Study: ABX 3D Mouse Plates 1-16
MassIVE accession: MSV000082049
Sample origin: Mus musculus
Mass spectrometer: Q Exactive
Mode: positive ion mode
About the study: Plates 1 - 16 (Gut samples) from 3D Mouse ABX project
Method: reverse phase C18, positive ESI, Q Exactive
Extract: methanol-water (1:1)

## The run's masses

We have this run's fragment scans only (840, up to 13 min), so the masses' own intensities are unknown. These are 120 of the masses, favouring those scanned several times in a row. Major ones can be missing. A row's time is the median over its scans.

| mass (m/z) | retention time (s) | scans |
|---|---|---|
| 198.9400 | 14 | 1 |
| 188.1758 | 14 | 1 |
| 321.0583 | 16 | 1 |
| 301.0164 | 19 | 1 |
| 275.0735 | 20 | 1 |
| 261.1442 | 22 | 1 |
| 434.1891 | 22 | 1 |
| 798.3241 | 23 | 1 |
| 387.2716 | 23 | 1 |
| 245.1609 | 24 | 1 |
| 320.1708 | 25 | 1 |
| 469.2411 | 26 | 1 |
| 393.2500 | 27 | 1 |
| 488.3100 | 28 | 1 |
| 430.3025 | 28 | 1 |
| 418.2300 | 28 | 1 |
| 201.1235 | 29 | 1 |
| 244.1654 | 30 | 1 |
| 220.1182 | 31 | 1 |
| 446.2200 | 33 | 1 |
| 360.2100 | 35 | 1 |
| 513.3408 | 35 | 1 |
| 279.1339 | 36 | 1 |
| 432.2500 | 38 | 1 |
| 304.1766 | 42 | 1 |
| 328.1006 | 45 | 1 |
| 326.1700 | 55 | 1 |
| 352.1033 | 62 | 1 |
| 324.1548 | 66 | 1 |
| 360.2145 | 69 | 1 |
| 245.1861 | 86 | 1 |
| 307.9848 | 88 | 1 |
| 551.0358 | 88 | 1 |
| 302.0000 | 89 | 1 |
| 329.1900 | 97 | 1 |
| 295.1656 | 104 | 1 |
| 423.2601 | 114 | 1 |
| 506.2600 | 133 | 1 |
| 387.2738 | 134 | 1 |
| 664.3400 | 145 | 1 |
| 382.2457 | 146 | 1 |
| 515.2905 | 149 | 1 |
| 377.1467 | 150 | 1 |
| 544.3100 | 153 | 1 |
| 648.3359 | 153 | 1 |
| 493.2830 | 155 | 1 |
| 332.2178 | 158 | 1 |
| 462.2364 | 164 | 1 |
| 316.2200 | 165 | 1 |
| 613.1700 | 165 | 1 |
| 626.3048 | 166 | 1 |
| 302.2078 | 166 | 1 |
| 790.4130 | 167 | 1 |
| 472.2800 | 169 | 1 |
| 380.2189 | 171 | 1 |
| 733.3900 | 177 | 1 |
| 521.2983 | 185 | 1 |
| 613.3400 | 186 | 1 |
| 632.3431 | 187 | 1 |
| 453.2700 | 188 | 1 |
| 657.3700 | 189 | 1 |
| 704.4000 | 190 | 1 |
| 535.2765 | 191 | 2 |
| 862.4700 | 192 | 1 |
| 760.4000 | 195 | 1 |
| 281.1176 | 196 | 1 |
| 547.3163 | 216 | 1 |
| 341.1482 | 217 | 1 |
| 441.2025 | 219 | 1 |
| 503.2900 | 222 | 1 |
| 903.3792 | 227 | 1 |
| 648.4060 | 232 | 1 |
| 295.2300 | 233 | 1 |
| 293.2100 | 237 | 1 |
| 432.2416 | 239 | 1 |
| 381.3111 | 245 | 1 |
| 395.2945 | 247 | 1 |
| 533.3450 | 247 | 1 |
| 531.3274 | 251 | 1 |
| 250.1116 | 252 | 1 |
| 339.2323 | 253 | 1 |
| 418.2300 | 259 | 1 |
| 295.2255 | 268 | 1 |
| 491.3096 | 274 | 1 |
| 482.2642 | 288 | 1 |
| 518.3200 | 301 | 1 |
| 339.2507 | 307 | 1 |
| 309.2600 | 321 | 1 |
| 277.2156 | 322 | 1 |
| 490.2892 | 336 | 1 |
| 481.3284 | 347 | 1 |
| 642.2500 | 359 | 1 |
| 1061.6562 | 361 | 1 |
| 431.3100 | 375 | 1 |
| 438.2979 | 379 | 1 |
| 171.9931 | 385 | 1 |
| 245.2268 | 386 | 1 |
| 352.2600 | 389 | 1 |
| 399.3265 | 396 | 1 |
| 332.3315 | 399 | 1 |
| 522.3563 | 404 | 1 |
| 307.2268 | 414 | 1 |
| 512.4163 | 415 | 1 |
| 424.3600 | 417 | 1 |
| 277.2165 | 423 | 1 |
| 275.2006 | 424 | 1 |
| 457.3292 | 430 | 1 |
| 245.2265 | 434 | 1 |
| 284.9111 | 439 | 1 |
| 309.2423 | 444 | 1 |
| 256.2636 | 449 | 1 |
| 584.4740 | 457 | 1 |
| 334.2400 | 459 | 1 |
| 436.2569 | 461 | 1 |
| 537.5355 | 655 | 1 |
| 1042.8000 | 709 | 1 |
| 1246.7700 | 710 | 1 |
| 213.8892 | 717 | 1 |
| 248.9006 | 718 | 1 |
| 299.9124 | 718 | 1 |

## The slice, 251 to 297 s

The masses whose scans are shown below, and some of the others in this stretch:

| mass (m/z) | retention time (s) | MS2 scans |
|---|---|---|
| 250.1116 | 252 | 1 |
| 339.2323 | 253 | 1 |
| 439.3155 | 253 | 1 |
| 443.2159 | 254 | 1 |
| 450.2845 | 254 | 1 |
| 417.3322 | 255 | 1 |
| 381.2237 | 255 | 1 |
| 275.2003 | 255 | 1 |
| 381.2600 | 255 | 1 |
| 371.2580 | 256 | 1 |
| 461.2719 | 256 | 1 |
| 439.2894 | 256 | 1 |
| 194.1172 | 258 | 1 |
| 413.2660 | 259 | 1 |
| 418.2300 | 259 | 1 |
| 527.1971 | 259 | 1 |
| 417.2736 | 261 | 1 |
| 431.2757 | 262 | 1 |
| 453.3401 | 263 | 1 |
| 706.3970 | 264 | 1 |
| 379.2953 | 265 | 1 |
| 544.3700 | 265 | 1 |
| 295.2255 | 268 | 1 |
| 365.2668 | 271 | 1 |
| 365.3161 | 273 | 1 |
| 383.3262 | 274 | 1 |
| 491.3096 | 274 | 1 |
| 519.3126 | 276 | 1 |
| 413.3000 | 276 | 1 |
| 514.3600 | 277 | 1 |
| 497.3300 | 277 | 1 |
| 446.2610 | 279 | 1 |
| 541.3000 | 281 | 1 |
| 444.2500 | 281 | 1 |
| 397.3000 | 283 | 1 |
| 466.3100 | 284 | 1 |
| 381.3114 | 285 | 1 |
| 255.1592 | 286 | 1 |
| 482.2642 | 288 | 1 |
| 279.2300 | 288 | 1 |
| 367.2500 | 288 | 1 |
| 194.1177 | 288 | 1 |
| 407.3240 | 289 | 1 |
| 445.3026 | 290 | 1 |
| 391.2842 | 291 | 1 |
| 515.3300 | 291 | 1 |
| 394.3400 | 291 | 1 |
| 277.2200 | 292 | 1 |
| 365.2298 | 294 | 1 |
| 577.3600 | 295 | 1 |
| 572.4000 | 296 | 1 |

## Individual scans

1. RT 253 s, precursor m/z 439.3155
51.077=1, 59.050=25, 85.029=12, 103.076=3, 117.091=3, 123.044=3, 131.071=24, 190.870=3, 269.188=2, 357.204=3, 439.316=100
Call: Ranked ion formulas (unconfirmed): C24H43N2O5+, score 0.29. By mass alone: 131.071 C6H11O3+, 123.044 C7H7O2+, 117.091 C6H13O2+, 103.076 C5H11O2+, 85.029 C4H5O2+, 59.050 C3H7O+.

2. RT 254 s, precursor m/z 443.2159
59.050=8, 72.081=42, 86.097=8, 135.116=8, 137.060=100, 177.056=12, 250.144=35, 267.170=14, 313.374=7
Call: By mass alone: 86.097 C5H12N+, 72.081 C4H10N+, 59.050 C3H7O+.

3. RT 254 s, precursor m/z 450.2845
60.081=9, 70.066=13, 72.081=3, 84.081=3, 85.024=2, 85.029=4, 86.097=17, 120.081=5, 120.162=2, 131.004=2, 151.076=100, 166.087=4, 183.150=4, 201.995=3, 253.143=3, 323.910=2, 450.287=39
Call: Best ion formula, uncertain: C25H40NO6+. (p = 0.67).
Peaks:
- 60.081 = C3H10N+
- 70.066 = C4H8N+
- 86.097 = C5H12N+
- 120.081 = C8H10N+
- 151.076 = C9H11O2+
- 450.287 = C25H40NO6+ precursor

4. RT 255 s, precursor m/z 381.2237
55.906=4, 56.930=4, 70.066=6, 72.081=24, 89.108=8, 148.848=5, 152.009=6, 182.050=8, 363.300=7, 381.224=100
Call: By mass alone: 89.108 C4H13N2+, 72.081 C4H10N+, 70.066 C4H8N+. Commonly read as 70.066 (proline immonium), though other structures fit.

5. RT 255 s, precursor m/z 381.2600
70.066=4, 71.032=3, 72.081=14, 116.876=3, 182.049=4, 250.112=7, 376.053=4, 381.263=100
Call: By mass alone: 72.081 C4H10N+, 70.066 C4H8N+. Commonly read as 70.066 (proline immonium), though other structures fit.

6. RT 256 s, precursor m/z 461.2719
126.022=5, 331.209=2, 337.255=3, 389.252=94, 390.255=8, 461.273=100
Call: Likely formula C21H42O9 ([M+Na]+, ion C21H42NaO9+). This scan alone may not settle the call. (p = 0.91).
Chance of each structure for C21H42O9 [M+Na]+:
- CCCCCCOCCOCCOCCOCCOCCOCCOCCC(=O)O, p=0.35
- CC(O)COC(C)COC(C)COC(C)COC(C)COC(C)COCCC(=O)O, p=0.15
- none of these, p=0.50
Peaks:
- 389.252 = C18H38NaO7+
- 461.273 = C21H42NaO9+ precursor

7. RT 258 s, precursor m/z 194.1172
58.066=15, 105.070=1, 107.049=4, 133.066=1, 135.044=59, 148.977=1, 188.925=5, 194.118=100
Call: Tentatively (4-carboxyphenyl)methyl-trimethylazanium, C[N+](C)(C)Cc1ccc(C(=O)O)cc1 (C11H16NO2, [M]+). (p = 0.57).
Chance of each structure for C11H16NO2 [M]+:
- (4-carboxyphenyl)methyl-trimethylazanium, C[N+](C)(C)Cc1ccc(C(=O)O)cc1, p=0.57
- (3-carboxyphenyl)methyl-trimethylazanium, C[N+](C)(C)Cc1cccc(C(=O)O)c1, p=0.06
- none of these, p=0.37
Peaks:
- 58.066 = C3H8N+
- 107.049 = C7H7O+
- 135.044 = C8H7O2+
- 194.118 = C11H16NO2+ precursor

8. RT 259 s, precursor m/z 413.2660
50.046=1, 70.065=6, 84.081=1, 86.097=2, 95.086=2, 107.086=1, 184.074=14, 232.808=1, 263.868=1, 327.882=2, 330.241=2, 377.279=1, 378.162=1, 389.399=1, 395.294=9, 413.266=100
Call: By mass alone: 107.086 C8H11+, 95.086 C7H11+, 86.097 C5H12N+, 84.081 C5H10N+, 70.065 C4H8N+. Commonly read as 70.065 (proline immonium), though other structures fit.

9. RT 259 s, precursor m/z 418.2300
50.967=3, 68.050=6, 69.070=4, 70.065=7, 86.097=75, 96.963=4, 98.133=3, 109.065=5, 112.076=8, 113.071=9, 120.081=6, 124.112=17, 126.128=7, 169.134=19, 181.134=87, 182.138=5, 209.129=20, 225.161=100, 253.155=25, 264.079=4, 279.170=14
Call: Ranked ion formulas (unconfirmed): C17H32N5O7+, score 0.19. By mass alone: 169.134 C9H17N2O+, 126.128 C8H16N+, 124.112 C8H14N+, 120.081 C8H10N+, 113.071 C5H9N2O+, 112.076 C6H10NO+, 86.097 C5H12N+, 70.065 C4H8N+, 68.050 C4H6N+. Commonly read as 86.097 (leucine or isoleucine immonium), though other structures fit.

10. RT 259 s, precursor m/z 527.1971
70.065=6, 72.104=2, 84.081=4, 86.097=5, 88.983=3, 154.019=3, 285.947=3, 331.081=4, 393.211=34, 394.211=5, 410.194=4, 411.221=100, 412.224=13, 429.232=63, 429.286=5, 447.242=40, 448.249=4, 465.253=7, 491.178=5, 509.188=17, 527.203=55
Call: Mass differences fit H2O to 509.188, SO3 to 447.242. By mass alone: 70.065 C4H8N+.

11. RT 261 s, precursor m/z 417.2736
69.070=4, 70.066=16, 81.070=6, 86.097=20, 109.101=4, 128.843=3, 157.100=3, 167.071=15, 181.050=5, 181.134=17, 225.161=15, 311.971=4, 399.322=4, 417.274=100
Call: Likely formula C22H38N2O4 ([M+Na]+, ion C22H38N2NaO4+). Another ion of the same compound would help confirm this. (p = 0.73).
Peaks:
- 69.070 = C5H9+
- 70.066 = C4H8N+
- 81.070 = C6H9+
- 86.097 = C5H12N+
- 109.101 = C8H13+
- 167.071 = C9H11O3+
- 181.050 = C9H9O4+
- 181.134 = C10H17N2O+
- 417.274 = C22H38N2NaO4+ precursor

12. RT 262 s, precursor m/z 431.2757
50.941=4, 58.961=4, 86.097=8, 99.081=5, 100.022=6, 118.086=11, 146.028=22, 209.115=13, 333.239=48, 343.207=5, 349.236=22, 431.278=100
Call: By mass alone: 118.086 C5H12NO2+, 99.081 C6H11O+, 86.097 C5H12N+. Commonly read as 86.097 (leucine or isoleucine immonium), though other structures fit.

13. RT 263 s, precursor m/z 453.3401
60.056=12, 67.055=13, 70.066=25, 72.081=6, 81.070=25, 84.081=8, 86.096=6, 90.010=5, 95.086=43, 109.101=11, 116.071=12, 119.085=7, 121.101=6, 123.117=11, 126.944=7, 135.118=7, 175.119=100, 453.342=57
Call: By mass alone: 135.118 C10H15+, 123.117 C9H15+, 121.101 C9H13+, 119.085 C9H11+, 116.071 C5H10NO2+, 109.101 C8H13+, 95.086 C7H11+, 86.096 C5H12N+, 84.081 C5H10N+, 81.070 C6H9+, 72.081 C4H10N+, 70.066 C4H8N+, 67.055 C5H7+. Commonly read as 70.066 (proline immonium), though other structures fit.

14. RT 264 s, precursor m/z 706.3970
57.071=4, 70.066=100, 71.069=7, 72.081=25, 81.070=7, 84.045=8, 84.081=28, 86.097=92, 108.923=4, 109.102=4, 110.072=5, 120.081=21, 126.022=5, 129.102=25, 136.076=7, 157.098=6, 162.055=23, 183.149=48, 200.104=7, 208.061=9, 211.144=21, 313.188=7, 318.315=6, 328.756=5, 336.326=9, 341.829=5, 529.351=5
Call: Best ion formula, uncertain: C42H52N5O5+. (p = 0.64).
Peaks:
- 57.071 = C4H9+
- 70.066 = C4H8N+
- 72.081 = C4H10N+
- 81.070 = C6H9+
- 84.045 = C4H6NO+
- 84.081 = C5H10N+
- 86.097 = C5H12N+
- 109.102 = C8H13+
- 110.072 = C5H8N3+
- 120.081 = C8H10N+
- 136.076 = C8H10NO+
- 157.098 = C7H13N2O2+
- 162.055 = C9H8NO2+
- 183.149 = C10H19N2O+
- 200.104 = C8H14N3O3+
- 208.061 = C10H10NO4+
- 211.144 = C11H19N2O2+
- 313.188 = C14H25N4O4+
- 336.326 = C22H42NO+

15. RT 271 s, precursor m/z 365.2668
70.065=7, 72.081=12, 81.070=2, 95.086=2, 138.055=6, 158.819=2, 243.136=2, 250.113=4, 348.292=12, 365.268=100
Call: By mass alone: 95.086 C7H11+, 81.070 C6H9+, 72.081 C4H10N+, 70.065 C4H8N+. Commonly read as 70.065 (proline immonium), though other structures fit.

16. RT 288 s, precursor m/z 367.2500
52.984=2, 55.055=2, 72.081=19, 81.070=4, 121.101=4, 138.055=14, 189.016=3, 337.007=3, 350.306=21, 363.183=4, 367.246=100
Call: By mass alone: 138.055 C7H8NO2+, 121.101 C9H13+, 81.070 C6H9+, 72.081 C4H10N+, 55.055 C4H7+.

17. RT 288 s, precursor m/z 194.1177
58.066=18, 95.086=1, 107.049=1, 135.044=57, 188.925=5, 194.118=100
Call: Tentatively (4-carboxyphenyl)methyl-trimethylazanium, C[N+](C)(C)Cc1ccc(C(=O)O)cc1 (C11H16NO2, [M]+). (p = 0.56).
Chance of each structure for C11H16NO2 [M]+:
- (4-carboxyphenyl)methyl-trimethylazanium, C[N+](C)(C)Cc1ccc(C(=O)O)cc1, p=0.56
- (3-carboxyphenyl)methyl-trimethylazanium, C[N+](C)(C)Cc1cccc(C(=O)O)c1, p=0.06
- none of these, p=0.38
Peaks:
- 58.066 = C3H8N+
- 135.044 = C8H7O2+
- 194.118 = C11H16NO2+ precursor

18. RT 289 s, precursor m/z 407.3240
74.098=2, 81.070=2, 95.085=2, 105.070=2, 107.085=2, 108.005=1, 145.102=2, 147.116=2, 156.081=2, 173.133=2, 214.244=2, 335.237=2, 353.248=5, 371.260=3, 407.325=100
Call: By mass alone: 173.133 C13H17+, 156.081 C11H10N+, 145.102 C11H13+, 107.085 C8H11+, 105.070 C8H9+, 95.085 C7H11+, 81.070 C6H9+.

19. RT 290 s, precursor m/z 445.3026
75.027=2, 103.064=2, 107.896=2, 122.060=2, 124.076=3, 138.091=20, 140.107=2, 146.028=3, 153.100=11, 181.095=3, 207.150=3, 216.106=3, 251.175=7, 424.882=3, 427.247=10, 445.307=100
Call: By mass alone: 140.107 C8H14NO+, 138.091 C8H12NO+, 124.076 C7H10NO+, 122.060 C7H8NO+.

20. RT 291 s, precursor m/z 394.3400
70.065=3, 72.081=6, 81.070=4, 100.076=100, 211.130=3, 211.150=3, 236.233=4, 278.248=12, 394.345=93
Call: By mass alone: 100.076 C5H10NO+, 72.081 C4H10N+.

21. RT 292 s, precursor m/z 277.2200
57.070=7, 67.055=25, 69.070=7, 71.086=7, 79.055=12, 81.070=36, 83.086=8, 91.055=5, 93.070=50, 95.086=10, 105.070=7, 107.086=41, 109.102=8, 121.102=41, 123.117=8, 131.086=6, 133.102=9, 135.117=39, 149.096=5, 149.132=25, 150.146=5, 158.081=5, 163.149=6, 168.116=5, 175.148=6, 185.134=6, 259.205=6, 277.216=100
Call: Ranked ion formulas (unconfirmed): C15H33O2S+, score 0.19. By mass alone: 71.086 C5H11+, 69.070 C5H9+, 67.055 C5H7+, 57.070 C4H9+.

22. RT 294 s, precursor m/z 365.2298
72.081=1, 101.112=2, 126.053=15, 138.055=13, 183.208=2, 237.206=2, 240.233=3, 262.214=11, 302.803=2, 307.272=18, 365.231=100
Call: Best ion formula, uncertain: C19H34NaO5+. Another ion of the same compound would help confirm this.

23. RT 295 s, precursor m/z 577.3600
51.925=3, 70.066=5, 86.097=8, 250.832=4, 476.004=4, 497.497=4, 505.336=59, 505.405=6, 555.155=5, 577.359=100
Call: By mass alone: 86.097 C5H12N+, 70.066 C4H8N+.

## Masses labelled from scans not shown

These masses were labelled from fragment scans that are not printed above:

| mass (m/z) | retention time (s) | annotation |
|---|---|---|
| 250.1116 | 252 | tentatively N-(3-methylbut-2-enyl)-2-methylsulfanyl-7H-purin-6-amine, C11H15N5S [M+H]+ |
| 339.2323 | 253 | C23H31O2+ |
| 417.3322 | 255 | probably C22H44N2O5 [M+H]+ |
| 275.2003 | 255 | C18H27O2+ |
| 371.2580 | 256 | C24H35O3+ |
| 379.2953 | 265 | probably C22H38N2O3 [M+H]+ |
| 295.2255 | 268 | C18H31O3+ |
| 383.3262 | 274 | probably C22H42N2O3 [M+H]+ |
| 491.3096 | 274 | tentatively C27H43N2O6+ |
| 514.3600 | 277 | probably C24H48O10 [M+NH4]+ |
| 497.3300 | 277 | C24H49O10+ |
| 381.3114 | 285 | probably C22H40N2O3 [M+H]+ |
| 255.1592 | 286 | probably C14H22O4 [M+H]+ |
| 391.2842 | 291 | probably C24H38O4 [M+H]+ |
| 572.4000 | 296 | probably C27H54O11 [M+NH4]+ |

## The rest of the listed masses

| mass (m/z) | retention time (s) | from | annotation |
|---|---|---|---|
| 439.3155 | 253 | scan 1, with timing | probably [M+Na]+ of the molecule that gives 417.3322 (C22H44N2O5) |
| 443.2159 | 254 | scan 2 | unknown |
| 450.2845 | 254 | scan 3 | tentatively C25H40NO6+ |
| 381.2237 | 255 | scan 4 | unknown |
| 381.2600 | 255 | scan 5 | unknown |
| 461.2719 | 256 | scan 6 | probably C21H42O9 [M+Na]+ |
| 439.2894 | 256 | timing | probably [M+H]+ of the molecule that gives 461.2719 (C21H42O9) |
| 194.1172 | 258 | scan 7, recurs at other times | tentatively (4-carboxyphenyl)methyl-trimethylazanium, C11H16NO2 [M]+, usually a lab contaminant (perhaps background, or a peak's tail) |
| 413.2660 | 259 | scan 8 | unknown |
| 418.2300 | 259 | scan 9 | unknown |
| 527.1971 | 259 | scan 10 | unknown |
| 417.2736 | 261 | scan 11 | probably C22H38N2O4 [M+Na]+ |
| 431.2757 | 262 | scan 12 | unknown |
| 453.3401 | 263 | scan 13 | unknown |
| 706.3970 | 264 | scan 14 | tentatively C42H52N5O5+ |
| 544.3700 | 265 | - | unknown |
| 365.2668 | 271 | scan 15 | unknown |
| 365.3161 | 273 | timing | probably [M+H-H2O]+ of the molecule that gives 383.3262 (C22H42N2O3) |
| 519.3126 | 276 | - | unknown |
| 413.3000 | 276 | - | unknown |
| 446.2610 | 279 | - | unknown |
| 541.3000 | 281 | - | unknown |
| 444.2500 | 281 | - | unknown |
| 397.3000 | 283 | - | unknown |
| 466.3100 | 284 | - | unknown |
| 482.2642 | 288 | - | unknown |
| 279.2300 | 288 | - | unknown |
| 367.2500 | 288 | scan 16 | unknown |
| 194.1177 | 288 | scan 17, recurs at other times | tentatively (4-carboxyphenyl)methyl-trimethylazanium, C11H16NO2 [M]+, usually a lab contaminant (perhaps background, or a peak's tail) |
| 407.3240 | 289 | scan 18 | unknown |
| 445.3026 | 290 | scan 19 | unknown |
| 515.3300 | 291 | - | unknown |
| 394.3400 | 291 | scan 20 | unknown |
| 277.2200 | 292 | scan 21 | unknown |
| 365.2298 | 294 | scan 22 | tentatively C19H34NaO5+ |
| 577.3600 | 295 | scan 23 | unknown |

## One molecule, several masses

- At 255 s, 2 masses probably come from one molecule, C22H44N2O5: 417.3322 [M+H]+ and 439.3155 [M+Na]+.
- At 256 s, 2 masses probably come from one molecule, C21H42O9: 461.2719 [M+Na]+ and 439.2894 [M+H]+.
- At 274 s, 2 masses probably come from one molecule, C22H42N2O3: 383.3262 [M+H]+ and 365.3161 [M+H-H2O]+.